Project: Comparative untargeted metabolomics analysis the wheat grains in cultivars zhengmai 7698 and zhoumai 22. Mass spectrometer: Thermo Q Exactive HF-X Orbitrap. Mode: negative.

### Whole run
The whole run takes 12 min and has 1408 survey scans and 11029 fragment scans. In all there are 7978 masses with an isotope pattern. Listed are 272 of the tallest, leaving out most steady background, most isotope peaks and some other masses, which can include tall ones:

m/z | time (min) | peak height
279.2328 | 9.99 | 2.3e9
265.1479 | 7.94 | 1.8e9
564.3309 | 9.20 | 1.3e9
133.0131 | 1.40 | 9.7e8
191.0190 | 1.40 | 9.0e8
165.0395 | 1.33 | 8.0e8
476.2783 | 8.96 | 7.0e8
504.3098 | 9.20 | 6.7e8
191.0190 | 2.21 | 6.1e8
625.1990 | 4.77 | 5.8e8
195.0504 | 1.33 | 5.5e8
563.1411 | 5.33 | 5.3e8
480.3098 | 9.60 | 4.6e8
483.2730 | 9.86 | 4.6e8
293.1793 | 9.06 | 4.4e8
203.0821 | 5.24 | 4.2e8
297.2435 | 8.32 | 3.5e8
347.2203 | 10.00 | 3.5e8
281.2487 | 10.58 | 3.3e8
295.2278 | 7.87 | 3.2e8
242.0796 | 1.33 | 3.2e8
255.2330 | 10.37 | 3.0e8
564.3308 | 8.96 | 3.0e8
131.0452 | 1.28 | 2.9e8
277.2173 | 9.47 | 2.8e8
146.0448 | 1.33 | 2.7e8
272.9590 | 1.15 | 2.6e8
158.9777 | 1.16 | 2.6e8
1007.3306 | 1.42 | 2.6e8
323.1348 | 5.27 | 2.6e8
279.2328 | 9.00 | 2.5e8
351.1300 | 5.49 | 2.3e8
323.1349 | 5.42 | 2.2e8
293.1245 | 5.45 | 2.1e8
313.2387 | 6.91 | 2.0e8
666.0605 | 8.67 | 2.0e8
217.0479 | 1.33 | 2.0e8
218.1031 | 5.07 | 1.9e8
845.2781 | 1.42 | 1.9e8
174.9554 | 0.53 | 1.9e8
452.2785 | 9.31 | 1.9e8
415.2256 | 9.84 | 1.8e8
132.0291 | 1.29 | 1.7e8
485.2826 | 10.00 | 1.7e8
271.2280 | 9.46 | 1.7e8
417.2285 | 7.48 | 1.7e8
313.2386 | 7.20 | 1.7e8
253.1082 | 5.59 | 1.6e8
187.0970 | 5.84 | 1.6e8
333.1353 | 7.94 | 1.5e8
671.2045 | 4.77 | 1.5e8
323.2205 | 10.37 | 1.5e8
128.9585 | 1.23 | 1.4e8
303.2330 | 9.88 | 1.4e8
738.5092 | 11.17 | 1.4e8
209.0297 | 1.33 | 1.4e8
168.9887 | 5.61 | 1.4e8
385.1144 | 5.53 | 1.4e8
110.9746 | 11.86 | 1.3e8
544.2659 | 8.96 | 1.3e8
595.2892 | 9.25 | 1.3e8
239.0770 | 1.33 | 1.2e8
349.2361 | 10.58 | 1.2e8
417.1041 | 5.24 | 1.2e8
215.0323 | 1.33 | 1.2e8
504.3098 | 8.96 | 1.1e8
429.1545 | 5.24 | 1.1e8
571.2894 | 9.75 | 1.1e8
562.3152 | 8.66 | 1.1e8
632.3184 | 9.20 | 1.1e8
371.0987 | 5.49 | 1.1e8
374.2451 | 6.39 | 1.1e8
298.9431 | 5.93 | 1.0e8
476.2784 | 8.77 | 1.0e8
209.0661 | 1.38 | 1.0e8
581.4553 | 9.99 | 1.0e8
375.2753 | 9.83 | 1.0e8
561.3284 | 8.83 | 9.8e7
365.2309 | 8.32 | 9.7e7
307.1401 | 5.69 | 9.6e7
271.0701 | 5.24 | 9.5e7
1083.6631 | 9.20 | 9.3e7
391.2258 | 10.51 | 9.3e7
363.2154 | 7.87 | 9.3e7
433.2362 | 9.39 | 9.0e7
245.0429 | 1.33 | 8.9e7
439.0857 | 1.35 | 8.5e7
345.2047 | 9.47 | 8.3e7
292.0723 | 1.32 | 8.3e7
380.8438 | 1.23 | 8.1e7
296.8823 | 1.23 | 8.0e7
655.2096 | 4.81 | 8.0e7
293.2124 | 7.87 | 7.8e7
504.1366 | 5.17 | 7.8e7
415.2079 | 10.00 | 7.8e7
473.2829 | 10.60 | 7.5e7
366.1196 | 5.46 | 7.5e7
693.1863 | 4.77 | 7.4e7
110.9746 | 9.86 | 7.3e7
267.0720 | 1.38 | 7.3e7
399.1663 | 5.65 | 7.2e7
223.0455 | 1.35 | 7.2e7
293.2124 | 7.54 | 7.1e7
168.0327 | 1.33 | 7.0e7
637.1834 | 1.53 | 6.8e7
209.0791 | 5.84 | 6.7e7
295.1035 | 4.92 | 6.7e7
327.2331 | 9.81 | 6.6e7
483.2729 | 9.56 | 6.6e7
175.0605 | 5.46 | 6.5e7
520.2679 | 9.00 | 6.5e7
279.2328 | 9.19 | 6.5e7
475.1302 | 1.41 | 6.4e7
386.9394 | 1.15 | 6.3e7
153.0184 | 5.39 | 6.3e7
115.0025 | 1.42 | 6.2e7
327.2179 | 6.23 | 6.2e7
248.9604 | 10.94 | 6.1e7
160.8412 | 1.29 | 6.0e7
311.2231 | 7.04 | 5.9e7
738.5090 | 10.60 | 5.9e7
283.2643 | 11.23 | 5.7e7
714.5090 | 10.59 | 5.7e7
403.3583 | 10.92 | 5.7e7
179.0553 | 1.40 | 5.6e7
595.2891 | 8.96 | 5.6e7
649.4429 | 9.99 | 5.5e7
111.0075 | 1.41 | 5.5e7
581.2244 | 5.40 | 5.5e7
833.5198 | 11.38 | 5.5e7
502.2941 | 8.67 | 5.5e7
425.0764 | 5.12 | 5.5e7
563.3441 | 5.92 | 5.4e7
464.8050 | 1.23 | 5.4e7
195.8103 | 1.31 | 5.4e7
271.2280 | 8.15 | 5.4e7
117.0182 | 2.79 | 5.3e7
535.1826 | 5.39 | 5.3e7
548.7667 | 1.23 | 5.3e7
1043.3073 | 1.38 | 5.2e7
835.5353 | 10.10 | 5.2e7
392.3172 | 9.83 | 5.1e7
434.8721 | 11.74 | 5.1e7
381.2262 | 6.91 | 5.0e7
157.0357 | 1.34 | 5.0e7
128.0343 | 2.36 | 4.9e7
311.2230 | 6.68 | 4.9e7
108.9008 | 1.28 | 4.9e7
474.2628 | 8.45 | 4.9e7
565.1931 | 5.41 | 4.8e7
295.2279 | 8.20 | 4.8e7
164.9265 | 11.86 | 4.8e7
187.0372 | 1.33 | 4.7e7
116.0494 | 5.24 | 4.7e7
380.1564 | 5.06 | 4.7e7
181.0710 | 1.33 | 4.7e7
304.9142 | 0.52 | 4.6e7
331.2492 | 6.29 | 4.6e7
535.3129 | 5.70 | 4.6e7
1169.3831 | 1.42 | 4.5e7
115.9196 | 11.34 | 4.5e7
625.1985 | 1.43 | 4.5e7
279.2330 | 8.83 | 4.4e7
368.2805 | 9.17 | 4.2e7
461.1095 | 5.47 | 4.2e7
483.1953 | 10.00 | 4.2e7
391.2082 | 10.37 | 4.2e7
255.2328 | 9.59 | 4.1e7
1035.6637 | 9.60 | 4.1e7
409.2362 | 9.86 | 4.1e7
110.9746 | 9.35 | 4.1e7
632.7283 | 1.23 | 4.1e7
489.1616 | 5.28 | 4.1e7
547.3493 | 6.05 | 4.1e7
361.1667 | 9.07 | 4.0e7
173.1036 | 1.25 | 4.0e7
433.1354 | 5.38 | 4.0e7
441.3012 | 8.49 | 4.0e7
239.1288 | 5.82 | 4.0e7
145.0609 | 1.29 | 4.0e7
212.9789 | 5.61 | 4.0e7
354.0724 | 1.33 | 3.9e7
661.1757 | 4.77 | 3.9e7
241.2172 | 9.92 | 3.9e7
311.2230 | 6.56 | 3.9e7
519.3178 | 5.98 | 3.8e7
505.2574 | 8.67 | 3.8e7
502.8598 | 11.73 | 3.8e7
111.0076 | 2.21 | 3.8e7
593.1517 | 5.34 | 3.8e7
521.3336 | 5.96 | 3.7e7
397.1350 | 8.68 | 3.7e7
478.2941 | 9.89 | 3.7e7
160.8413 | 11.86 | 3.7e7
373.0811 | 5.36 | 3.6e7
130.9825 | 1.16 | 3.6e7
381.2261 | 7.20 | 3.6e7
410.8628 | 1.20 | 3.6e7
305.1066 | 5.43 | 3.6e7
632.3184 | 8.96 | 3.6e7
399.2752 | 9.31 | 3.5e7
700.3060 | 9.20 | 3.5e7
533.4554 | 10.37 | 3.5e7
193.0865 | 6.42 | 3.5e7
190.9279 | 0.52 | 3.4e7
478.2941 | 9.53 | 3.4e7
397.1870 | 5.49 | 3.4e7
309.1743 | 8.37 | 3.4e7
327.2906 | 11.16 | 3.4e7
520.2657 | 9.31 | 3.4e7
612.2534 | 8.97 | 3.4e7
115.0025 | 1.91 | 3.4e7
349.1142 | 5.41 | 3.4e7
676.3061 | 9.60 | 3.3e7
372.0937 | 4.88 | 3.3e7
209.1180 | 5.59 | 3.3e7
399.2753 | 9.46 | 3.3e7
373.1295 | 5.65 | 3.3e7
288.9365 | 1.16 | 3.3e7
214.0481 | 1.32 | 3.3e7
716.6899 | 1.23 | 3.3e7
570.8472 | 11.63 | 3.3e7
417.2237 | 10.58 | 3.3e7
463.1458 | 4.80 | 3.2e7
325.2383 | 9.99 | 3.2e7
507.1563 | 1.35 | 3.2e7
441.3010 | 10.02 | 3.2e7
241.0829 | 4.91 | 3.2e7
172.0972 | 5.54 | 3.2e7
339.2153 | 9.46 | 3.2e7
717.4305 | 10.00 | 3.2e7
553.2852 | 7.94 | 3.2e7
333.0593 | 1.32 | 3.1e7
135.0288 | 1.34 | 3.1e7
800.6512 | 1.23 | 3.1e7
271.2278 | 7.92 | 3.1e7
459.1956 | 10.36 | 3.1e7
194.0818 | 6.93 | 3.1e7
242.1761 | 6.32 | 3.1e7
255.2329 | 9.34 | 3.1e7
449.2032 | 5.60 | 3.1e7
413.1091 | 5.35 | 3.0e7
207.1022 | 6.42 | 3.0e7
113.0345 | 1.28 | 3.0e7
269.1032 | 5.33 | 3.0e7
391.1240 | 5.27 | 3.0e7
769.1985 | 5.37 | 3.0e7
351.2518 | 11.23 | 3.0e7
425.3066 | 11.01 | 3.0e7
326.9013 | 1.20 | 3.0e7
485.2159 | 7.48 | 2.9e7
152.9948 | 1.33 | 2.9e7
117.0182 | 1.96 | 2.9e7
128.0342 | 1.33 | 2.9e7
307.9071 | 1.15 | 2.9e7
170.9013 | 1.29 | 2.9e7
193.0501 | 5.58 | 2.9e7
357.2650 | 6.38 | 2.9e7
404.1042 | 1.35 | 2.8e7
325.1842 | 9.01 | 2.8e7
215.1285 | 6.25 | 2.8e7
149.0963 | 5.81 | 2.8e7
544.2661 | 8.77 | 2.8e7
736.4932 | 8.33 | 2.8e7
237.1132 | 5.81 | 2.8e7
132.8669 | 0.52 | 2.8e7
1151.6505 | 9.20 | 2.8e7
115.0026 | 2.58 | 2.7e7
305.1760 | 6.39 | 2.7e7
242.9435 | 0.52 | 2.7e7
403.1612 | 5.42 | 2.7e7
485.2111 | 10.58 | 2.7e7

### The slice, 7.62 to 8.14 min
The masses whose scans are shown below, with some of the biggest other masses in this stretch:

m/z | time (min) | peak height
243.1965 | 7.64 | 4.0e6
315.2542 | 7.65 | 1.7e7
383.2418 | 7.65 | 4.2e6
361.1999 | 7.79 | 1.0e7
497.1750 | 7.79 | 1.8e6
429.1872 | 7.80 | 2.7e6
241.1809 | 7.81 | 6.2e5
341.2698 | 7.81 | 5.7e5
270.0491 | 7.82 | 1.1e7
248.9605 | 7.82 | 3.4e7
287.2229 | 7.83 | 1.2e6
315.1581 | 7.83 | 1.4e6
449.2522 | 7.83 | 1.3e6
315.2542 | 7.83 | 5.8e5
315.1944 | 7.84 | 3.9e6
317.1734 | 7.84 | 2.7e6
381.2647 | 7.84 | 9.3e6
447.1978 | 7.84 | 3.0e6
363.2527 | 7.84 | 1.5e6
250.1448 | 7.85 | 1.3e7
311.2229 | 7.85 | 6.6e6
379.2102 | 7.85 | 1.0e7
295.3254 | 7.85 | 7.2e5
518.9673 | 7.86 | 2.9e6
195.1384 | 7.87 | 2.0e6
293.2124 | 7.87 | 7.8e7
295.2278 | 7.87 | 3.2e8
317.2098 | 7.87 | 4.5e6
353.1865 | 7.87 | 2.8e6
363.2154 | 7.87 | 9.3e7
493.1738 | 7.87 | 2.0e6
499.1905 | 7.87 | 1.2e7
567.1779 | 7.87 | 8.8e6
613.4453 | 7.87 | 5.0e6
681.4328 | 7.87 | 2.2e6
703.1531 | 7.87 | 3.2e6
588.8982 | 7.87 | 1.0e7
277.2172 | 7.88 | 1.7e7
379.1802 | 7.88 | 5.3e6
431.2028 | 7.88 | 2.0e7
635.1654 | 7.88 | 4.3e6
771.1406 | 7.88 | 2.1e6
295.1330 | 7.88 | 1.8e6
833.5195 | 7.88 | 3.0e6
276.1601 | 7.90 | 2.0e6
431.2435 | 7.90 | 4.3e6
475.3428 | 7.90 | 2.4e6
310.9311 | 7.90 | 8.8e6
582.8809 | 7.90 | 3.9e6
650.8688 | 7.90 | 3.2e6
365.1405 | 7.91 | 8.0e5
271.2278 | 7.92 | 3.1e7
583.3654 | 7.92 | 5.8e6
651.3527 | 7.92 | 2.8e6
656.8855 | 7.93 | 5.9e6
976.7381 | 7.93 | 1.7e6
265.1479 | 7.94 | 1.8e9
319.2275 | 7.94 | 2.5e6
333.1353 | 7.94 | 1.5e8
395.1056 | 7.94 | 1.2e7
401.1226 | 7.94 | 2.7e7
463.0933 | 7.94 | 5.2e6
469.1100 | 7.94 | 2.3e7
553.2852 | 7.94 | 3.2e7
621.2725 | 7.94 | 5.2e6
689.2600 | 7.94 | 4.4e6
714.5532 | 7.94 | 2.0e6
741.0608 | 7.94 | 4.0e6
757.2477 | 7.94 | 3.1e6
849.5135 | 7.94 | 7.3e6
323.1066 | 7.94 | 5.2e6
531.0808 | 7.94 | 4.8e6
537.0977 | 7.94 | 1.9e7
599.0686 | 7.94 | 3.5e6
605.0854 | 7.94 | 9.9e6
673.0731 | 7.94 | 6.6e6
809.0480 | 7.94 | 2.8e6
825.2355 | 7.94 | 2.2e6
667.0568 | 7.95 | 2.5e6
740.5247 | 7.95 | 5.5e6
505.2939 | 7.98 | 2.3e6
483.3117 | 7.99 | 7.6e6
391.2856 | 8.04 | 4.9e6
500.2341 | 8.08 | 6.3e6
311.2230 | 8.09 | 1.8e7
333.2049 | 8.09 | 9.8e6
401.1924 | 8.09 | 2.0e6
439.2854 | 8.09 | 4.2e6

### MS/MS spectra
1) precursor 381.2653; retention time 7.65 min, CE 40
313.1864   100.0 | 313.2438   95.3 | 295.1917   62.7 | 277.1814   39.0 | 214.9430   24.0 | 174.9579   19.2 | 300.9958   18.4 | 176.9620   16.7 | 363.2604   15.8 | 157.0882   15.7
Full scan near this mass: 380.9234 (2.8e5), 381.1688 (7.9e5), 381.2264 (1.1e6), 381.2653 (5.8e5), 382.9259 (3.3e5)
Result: Tentative composition C22H37O5-. This scan alone may not settle the call. Some main peaks are unassigned, so the spectrum may be mixed. The spectrum may be mixed.

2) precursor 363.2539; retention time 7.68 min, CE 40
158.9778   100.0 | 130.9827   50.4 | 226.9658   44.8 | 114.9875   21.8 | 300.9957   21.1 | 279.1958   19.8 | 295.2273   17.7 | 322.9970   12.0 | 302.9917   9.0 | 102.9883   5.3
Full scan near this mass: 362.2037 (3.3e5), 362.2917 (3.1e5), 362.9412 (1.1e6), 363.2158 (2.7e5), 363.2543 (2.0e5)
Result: Tentative composition C22H35O4-. Another ion of the same compound would help confirm this. Some main peaks are unassigned, so the spectrum may be mixed. The spectrum may be mixed.

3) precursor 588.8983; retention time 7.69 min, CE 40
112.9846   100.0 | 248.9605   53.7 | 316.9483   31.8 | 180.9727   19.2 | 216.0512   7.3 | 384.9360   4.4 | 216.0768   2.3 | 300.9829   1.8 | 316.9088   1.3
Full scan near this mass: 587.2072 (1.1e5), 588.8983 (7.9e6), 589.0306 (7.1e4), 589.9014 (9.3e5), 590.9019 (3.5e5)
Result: Likely inorganic or metal-containing ion.

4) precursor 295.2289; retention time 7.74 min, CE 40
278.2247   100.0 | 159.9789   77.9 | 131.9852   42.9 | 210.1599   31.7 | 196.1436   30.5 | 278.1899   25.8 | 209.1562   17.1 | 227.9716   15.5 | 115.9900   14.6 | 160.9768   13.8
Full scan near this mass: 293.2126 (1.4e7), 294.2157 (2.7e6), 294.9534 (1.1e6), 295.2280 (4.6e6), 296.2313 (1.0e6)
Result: Tentative composition C18H31O3-. This scan alone may not settle the call. Some main peaks are unassigned, so the spectrum may be mixed.

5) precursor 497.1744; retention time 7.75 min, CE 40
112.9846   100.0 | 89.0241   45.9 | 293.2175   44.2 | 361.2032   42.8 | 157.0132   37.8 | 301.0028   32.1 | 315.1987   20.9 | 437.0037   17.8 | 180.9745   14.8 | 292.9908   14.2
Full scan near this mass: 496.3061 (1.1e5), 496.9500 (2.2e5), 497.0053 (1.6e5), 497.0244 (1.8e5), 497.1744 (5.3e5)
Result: Unknown. The spectrum may be mixed.

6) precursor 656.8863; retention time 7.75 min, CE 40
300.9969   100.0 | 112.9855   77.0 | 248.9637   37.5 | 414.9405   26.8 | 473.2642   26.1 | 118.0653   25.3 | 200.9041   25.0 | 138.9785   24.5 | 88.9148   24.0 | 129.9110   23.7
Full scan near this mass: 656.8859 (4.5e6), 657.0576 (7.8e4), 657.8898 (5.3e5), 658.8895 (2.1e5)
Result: Likely inorganic or metal-containing ion.

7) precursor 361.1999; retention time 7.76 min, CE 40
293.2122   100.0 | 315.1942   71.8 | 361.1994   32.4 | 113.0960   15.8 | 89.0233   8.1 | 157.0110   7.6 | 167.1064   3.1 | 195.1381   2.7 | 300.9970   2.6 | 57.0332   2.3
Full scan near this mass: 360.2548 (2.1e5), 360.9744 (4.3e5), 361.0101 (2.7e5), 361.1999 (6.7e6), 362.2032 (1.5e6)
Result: Tentative composition C21H29O5-.

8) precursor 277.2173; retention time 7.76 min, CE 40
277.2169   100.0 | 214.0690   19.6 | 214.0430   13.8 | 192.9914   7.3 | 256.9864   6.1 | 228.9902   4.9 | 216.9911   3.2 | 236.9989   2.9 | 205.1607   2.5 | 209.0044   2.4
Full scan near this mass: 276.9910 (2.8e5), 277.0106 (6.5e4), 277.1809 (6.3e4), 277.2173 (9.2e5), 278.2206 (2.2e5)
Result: Ion formula C18H29O2-; adduct and structure open. This scan alone may not settle the call.

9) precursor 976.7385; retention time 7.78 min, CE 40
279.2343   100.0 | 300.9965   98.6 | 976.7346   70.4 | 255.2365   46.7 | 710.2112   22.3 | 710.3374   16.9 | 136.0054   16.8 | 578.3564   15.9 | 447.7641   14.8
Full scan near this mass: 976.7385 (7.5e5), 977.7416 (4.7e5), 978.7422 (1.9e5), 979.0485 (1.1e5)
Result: Tentative composition C57H103NO9P-. This scan alone may not settle the call.

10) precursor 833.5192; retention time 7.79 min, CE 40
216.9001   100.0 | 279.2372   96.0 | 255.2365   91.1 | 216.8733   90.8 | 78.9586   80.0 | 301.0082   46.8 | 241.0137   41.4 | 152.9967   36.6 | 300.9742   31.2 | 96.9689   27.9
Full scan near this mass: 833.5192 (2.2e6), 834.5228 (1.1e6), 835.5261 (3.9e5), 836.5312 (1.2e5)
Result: Ion formula C43H78O13P-; adduct and structure open. This scan alone may not settle the call. Some main peaks are unassigned, so the spectrum may be mixed.

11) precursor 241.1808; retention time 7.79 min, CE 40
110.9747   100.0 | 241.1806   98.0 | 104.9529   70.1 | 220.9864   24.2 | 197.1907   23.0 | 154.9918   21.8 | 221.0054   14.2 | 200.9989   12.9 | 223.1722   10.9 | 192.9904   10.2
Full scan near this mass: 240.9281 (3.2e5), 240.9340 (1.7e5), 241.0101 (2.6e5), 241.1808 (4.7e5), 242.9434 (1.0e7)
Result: Tentative composition C14H25O3-. The call may need more than this one scan. Some main peaks are unassigned, so the spectrum may be mixed. The spectrum may be mixed.

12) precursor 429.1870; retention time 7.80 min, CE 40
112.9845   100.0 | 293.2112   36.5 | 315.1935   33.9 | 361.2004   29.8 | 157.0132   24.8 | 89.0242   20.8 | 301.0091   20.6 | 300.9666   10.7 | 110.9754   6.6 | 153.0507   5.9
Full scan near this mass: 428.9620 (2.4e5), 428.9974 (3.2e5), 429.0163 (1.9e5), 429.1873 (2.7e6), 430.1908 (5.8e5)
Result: No confident match or formula.

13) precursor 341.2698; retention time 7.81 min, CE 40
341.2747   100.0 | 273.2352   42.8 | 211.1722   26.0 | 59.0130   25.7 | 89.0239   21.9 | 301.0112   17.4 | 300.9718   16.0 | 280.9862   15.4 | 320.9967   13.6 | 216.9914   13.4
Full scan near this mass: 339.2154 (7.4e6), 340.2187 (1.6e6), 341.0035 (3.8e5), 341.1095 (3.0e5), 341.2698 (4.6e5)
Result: Unassigned. The spectrum may be mixed.

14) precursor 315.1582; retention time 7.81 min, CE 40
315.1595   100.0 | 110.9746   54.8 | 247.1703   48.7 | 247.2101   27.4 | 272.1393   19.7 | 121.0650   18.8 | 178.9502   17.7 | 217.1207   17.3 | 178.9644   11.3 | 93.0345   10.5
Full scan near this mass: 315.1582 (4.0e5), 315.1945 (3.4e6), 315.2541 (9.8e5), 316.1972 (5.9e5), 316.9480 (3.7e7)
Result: Unassigned. The spectrum may be mixed.

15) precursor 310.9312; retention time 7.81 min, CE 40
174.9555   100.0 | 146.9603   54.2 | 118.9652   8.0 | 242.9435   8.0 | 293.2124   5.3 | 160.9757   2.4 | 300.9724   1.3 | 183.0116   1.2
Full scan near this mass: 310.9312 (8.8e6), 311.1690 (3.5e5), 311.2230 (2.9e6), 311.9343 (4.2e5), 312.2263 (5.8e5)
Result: Likely inorganic or metal-containing ion.

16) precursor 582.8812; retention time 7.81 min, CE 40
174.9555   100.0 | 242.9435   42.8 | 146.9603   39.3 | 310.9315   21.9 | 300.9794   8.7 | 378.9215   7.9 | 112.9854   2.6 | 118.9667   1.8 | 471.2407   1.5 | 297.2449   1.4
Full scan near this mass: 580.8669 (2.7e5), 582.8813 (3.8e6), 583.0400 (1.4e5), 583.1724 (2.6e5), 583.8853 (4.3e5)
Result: Likely inorganic or metal-containing ion.

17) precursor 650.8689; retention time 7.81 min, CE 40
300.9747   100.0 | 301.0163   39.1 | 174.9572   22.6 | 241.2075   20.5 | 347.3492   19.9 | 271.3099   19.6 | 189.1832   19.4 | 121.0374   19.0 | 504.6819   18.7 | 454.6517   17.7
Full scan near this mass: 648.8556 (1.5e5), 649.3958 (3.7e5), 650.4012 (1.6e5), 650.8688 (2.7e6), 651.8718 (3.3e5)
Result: Likely inorganic or metal-containing ion. This scan alone may not settle the call.

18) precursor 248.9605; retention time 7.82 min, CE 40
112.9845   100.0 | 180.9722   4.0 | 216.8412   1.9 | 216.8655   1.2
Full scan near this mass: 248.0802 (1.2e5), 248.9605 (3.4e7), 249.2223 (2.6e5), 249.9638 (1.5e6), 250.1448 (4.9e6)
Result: Likely inorganic or metal-containing ion.

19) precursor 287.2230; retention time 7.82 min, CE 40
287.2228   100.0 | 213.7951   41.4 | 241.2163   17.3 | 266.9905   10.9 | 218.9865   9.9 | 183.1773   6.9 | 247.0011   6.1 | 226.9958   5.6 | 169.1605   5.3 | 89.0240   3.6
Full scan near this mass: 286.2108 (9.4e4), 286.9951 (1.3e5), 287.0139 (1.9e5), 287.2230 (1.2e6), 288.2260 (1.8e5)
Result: Mass differences fit CH2O2 to 241.2163.

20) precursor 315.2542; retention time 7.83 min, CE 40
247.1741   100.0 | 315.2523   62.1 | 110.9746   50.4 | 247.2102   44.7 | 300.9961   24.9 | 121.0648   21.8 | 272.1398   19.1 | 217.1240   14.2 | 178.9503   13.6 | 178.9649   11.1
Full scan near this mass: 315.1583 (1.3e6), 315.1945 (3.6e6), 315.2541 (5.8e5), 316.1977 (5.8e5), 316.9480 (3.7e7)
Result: Tentative composition C18H35O4-. The spectrum may be mixed.

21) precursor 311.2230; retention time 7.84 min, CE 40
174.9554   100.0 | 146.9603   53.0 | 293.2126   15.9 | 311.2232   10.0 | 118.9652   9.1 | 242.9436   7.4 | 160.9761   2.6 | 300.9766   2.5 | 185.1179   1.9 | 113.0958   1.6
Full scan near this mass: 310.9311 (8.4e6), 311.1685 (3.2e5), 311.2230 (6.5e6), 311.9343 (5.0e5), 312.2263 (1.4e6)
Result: Tentative composition C18H31O4-. Another ion of the same compound would help confirm this. Some main peaks are unassigned, so the spectrum may be mixed. The spectrum may be mixed.

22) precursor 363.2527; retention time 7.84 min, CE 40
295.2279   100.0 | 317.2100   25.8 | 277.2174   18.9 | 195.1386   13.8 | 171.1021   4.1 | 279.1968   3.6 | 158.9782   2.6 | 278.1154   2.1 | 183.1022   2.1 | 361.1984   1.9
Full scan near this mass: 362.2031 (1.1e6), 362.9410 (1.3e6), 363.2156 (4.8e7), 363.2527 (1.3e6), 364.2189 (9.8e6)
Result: Tentative composition C20H36NaO4-. Another ion of the same compound would help confirm this. The spectrum may be mixed.

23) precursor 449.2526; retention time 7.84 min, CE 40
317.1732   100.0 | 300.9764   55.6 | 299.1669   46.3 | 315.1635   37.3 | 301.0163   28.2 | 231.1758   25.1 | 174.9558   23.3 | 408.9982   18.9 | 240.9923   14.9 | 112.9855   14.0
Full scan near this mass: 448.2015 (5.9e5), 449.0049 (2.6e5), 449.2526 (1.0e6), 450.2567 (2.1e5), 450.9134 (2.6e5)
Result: Tentative composition C23H38NaO7-. Another ion of the same compound would help confirm this. Some main peaks are unassigned, so the spectrum may be mixed.

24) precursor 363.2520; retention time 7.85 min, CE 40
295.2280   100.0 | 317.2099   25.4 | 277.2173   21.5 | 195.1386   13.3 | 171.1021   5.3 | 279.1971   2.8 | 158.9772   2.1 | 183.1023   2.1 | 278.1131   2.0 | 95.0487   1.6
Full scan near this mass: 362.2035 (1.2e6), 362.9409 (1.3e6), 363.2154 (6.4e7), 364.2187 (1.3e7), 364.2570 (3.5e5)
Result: Tentative composition C20H36NaO4-. Another ion of the same compound would help confirm this. The spectrum may be mixed.

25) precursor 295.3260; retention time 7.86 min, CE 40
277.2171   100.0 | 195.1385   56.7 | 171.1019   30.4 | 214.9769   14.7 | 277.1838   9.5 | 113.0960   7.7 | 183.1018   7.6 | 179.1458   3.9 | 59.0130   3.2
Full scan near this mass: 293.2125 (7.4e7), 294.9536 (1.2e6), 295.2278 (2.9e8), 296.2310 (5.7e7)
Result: No confident match or formula. The spectrum may be mixed.

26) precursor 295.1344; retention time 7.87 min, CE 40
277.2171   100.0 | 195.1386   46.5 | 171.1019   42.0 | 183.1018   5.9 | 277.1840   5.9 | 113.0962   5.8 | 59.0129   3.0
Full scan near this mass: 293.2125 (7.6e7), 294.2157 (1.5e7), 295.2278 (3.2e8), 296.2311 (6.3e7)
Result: Unknown. The spectrum may be mixed.

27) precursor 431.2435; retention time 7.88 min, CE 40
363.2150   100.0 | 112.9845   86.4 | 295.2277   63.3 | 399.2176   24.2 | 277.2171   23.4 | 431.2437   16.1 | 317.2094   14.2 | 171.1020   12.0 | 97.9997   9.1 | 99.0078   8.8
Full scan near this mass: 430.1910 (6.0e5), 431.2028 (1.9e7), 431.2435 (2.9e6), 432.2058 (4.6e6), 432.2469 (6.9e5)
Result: No confident match or formula. The spectrum may be mixed.

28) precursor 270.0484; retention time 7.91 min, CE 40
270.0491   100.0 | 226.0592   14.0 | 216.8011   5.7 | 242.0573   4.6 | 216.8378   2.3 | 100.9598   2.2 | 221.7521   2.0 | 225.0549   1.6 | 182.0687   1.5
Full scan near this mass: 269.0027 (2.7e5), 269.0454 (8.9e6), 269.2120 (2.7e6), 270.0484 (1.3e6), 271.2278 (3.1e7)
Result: Tentative composition C15H9O5-. The selected precursor is its M+1 isotope peak.

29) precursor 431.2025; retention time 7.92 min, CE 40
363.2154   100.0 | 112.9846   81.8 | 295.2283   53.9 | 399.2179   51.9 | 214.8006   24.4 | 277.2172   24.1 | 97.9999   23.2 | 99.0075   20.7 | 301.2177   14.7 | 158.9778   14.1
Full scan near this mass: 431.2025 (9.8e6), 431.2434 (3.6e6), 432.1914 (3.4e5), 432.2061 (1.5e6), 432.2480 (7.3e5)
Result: Probably not a sample metabolite as such: magnesium adduct ion, MgC15H36N2O8Cl-.

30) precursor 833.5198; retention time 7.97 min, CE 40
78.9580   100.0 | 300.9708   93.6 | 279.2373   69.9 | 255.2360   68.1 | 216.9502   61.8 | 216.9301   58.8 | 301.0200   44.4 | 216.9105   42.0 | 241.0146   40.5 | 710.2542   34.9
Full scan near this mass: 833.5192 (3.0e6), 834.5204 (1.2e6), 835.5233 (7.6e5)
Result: Likely the lipid PI 34:2 (C43H79O13P, [M-H]-). Some main peaks are unassigned, so the spectrum may be mixed.

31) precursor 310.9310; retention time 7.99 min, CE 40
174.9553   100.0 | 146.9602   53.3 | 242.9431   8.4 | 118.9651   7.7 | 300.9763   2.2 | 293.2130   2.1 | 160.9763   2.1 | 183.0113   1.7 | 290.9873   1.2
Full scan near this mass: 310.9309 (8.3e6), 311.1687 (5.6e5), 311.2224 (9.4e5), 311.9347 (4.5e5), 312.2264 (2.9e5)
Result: Likely inorganic or metal-containing ion.

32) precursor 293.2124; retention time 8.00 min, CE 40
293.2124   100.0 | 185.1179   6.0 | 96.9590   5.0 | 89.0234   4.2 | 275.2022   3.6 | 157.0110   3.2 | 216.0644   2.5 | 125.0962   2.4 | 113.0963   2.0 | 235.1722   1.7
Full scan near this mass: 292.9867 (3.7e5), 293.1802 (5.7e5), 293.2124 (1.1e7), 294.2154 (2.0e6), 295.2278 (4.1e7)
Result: No confident match or formula.

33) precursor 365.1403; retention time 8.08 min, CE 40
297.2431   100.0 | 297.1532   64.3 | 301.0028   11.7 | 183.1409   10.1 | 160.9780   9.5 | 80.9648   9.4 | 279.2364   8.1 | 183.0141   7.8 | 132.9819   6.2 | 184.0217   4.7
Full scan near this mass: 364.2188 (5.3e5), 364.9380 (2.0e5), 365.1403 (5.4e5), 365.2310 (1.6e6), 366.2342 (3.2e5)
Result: Tentative composition C17H26NaO5S-. Another ion of the same compound would help confirm this. Some main peaks are unassigned, so the spectrum may be mixed. The spectrum may be mixed.

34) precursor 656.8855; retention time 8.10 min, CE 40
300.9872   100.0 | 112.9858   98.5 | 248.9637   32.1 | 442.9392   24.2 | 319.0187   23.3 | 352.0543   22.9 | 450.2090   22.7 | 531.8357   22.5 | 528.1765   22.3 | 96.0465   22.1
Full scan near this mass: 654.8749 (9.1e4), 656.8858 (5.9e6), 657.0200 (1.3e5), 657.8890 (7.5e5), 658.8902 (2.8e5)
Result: Likely inorganic or metal-containing ion. This scan alone may not settle the call.

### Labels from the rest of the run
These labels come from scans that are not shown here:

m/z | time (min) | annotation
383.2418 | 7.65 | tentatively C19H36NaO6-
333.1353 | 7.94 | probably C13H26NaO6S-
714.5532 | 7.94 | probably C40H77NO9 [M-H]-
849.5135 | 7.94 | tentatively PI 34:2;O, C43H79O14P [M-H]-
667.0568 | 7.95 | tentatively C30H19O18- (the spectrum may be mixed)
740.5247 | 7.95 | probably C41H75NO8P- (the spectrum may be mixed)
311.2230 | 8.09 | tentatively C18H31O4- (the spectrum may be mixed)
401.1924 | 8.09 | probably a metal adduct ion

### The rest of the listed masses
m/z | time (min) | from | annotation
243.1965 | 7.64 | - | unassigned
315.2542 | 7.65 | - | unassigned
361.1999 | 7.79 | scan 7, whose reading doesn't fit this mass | unassigned
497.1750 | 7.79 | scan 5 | unassigned
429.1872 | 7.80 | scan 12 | unassigned
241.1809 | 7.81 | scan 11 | tentatively C14H25O3- (the spectrum may be mixed)
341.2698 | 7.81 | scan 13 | unassigned
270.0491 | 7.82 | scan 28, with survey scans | probably an isotope peak of 269.0457
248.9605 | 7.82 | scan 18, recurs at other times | probably an inorganic or metal-containing ion (perhaps background, or a peak's tail)
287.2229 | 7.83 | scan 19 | unassigned
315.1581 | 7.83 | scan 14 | unassigned
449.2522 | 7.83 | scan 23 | tentatively C23H38NaO7- (the spectrum may be mixed)
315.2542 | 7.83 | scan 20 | tentatively C18H35O4- (the spectrum may be mixed)
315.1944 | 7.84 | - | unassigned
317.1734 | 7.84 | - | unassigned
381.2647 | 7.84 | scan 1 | tentatively C22H37O5- (the spectrum may be mixed)
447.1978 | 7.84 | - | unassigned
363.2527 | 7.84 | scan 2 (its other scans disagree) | tentatively C22H35O4- (the spectrum may be mixed)
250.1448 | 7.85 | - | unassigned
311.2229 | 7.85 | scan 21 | tentatively C18H31O4- (the spectrum may be mixed)
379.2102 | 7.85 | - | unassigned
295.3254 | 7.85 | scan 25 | unassigned
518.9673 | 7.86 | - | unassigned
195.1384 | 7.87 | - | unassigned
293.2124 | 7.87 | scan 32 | unassigned
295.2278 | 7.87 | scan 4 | tentatively C18H31O3- (the spectrum may be mixed), which with 317.2098, 363.2154 and 613.4453 fits [M-H]- of C18H32O3
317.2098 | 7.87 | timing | probably [M+Na-2H]- of the molecule that gives 295.2278 (tentatively C18H32O3)
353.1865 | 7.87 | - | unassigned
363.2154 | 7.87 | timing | probably [M-H+HCOONa]- of the molecule that gives 295.2278 (tentatively C18H32O3)
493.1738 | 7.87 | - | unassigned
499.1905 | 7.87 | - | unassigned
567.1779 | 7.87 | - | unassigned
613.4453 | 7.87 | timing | probably [2M+Na-2H]- of the molecule that gives 295.2278 (tentatively C18H32O3)
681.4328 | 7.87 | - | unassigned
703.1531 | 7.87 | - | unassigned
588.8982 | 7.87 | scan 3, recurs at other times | probably an inorganic or metal-containing ion (perhaps background, or a peak's tail)
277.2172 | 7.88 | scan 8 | probably C18H29O2-
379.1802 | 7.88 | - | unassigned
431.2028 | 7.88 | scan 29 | probably a magnesium adduct ion
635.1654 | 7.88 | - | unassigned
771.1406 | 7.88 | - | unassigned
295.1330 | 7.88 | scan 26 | unassigned
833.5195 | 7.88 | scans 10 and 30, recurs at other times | likely PI 34:2, C43H79O13P [M-H]- (the spectrum may be mixed) (perhaps background, or a peak's tail)
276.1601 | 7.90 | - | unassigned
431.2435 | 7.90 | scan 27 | unassigned
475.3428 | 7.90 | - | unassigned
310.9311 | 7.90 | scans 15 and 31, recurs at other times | probably an inorganic or metal-containing ion (perhaps background, or a peak's tail)
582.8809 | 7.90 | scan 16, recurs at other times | probably an inorganic or metal-containing ion (perhaps background, or a peak's tail)
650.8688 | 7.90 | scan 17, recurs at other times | probably an inorganic or metal-containing ion (perhaps background, or a peak's tail)
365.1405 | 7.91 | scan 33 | tentatively C17H26NaO5S- (the spectrum may be mixed)
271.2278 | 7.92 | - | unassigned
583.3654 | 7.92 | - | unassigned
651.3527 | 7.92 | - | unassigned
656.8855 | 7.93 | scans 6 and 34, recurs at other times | probably an inorganic or metal-containing ion (perhaps background, or a peak's tail)
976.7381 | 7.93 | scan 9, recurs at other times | tentatively C57H103NO9P- (perhaps background, or a peak's tail)
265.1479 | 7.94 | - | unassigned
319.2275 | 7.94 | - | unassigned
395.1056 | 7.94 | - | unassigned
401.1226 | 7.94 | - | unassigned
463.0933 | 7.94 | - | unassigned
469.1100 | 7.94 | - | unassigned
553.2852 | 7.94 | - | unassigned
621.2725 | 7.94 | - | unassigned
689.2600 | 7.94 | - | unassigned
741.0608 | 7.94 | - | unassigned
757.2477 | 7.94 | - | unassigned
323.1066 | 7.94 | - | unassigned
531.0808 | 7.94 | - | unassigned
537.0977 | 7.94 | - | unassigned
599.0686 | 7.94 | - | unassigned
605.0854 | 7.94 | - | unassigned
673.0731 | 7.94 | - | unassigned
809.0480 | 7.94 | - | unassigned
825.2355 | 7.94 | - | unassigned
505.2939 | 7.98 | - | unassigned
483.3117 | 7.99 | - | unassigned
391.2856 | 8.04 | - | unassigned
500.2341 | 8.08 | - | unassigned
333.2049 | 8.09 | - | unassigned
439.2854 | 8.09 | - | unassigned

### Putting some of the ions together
- At 7.87 min, 4 masses probably come from one molecule, C18H32O3: 295.2278 [M-H]-, 317.2098 [M+Na-2H]-, 363.2154 [M-H+HCOONa]- and 613.4453 [2M+Na-2H]-.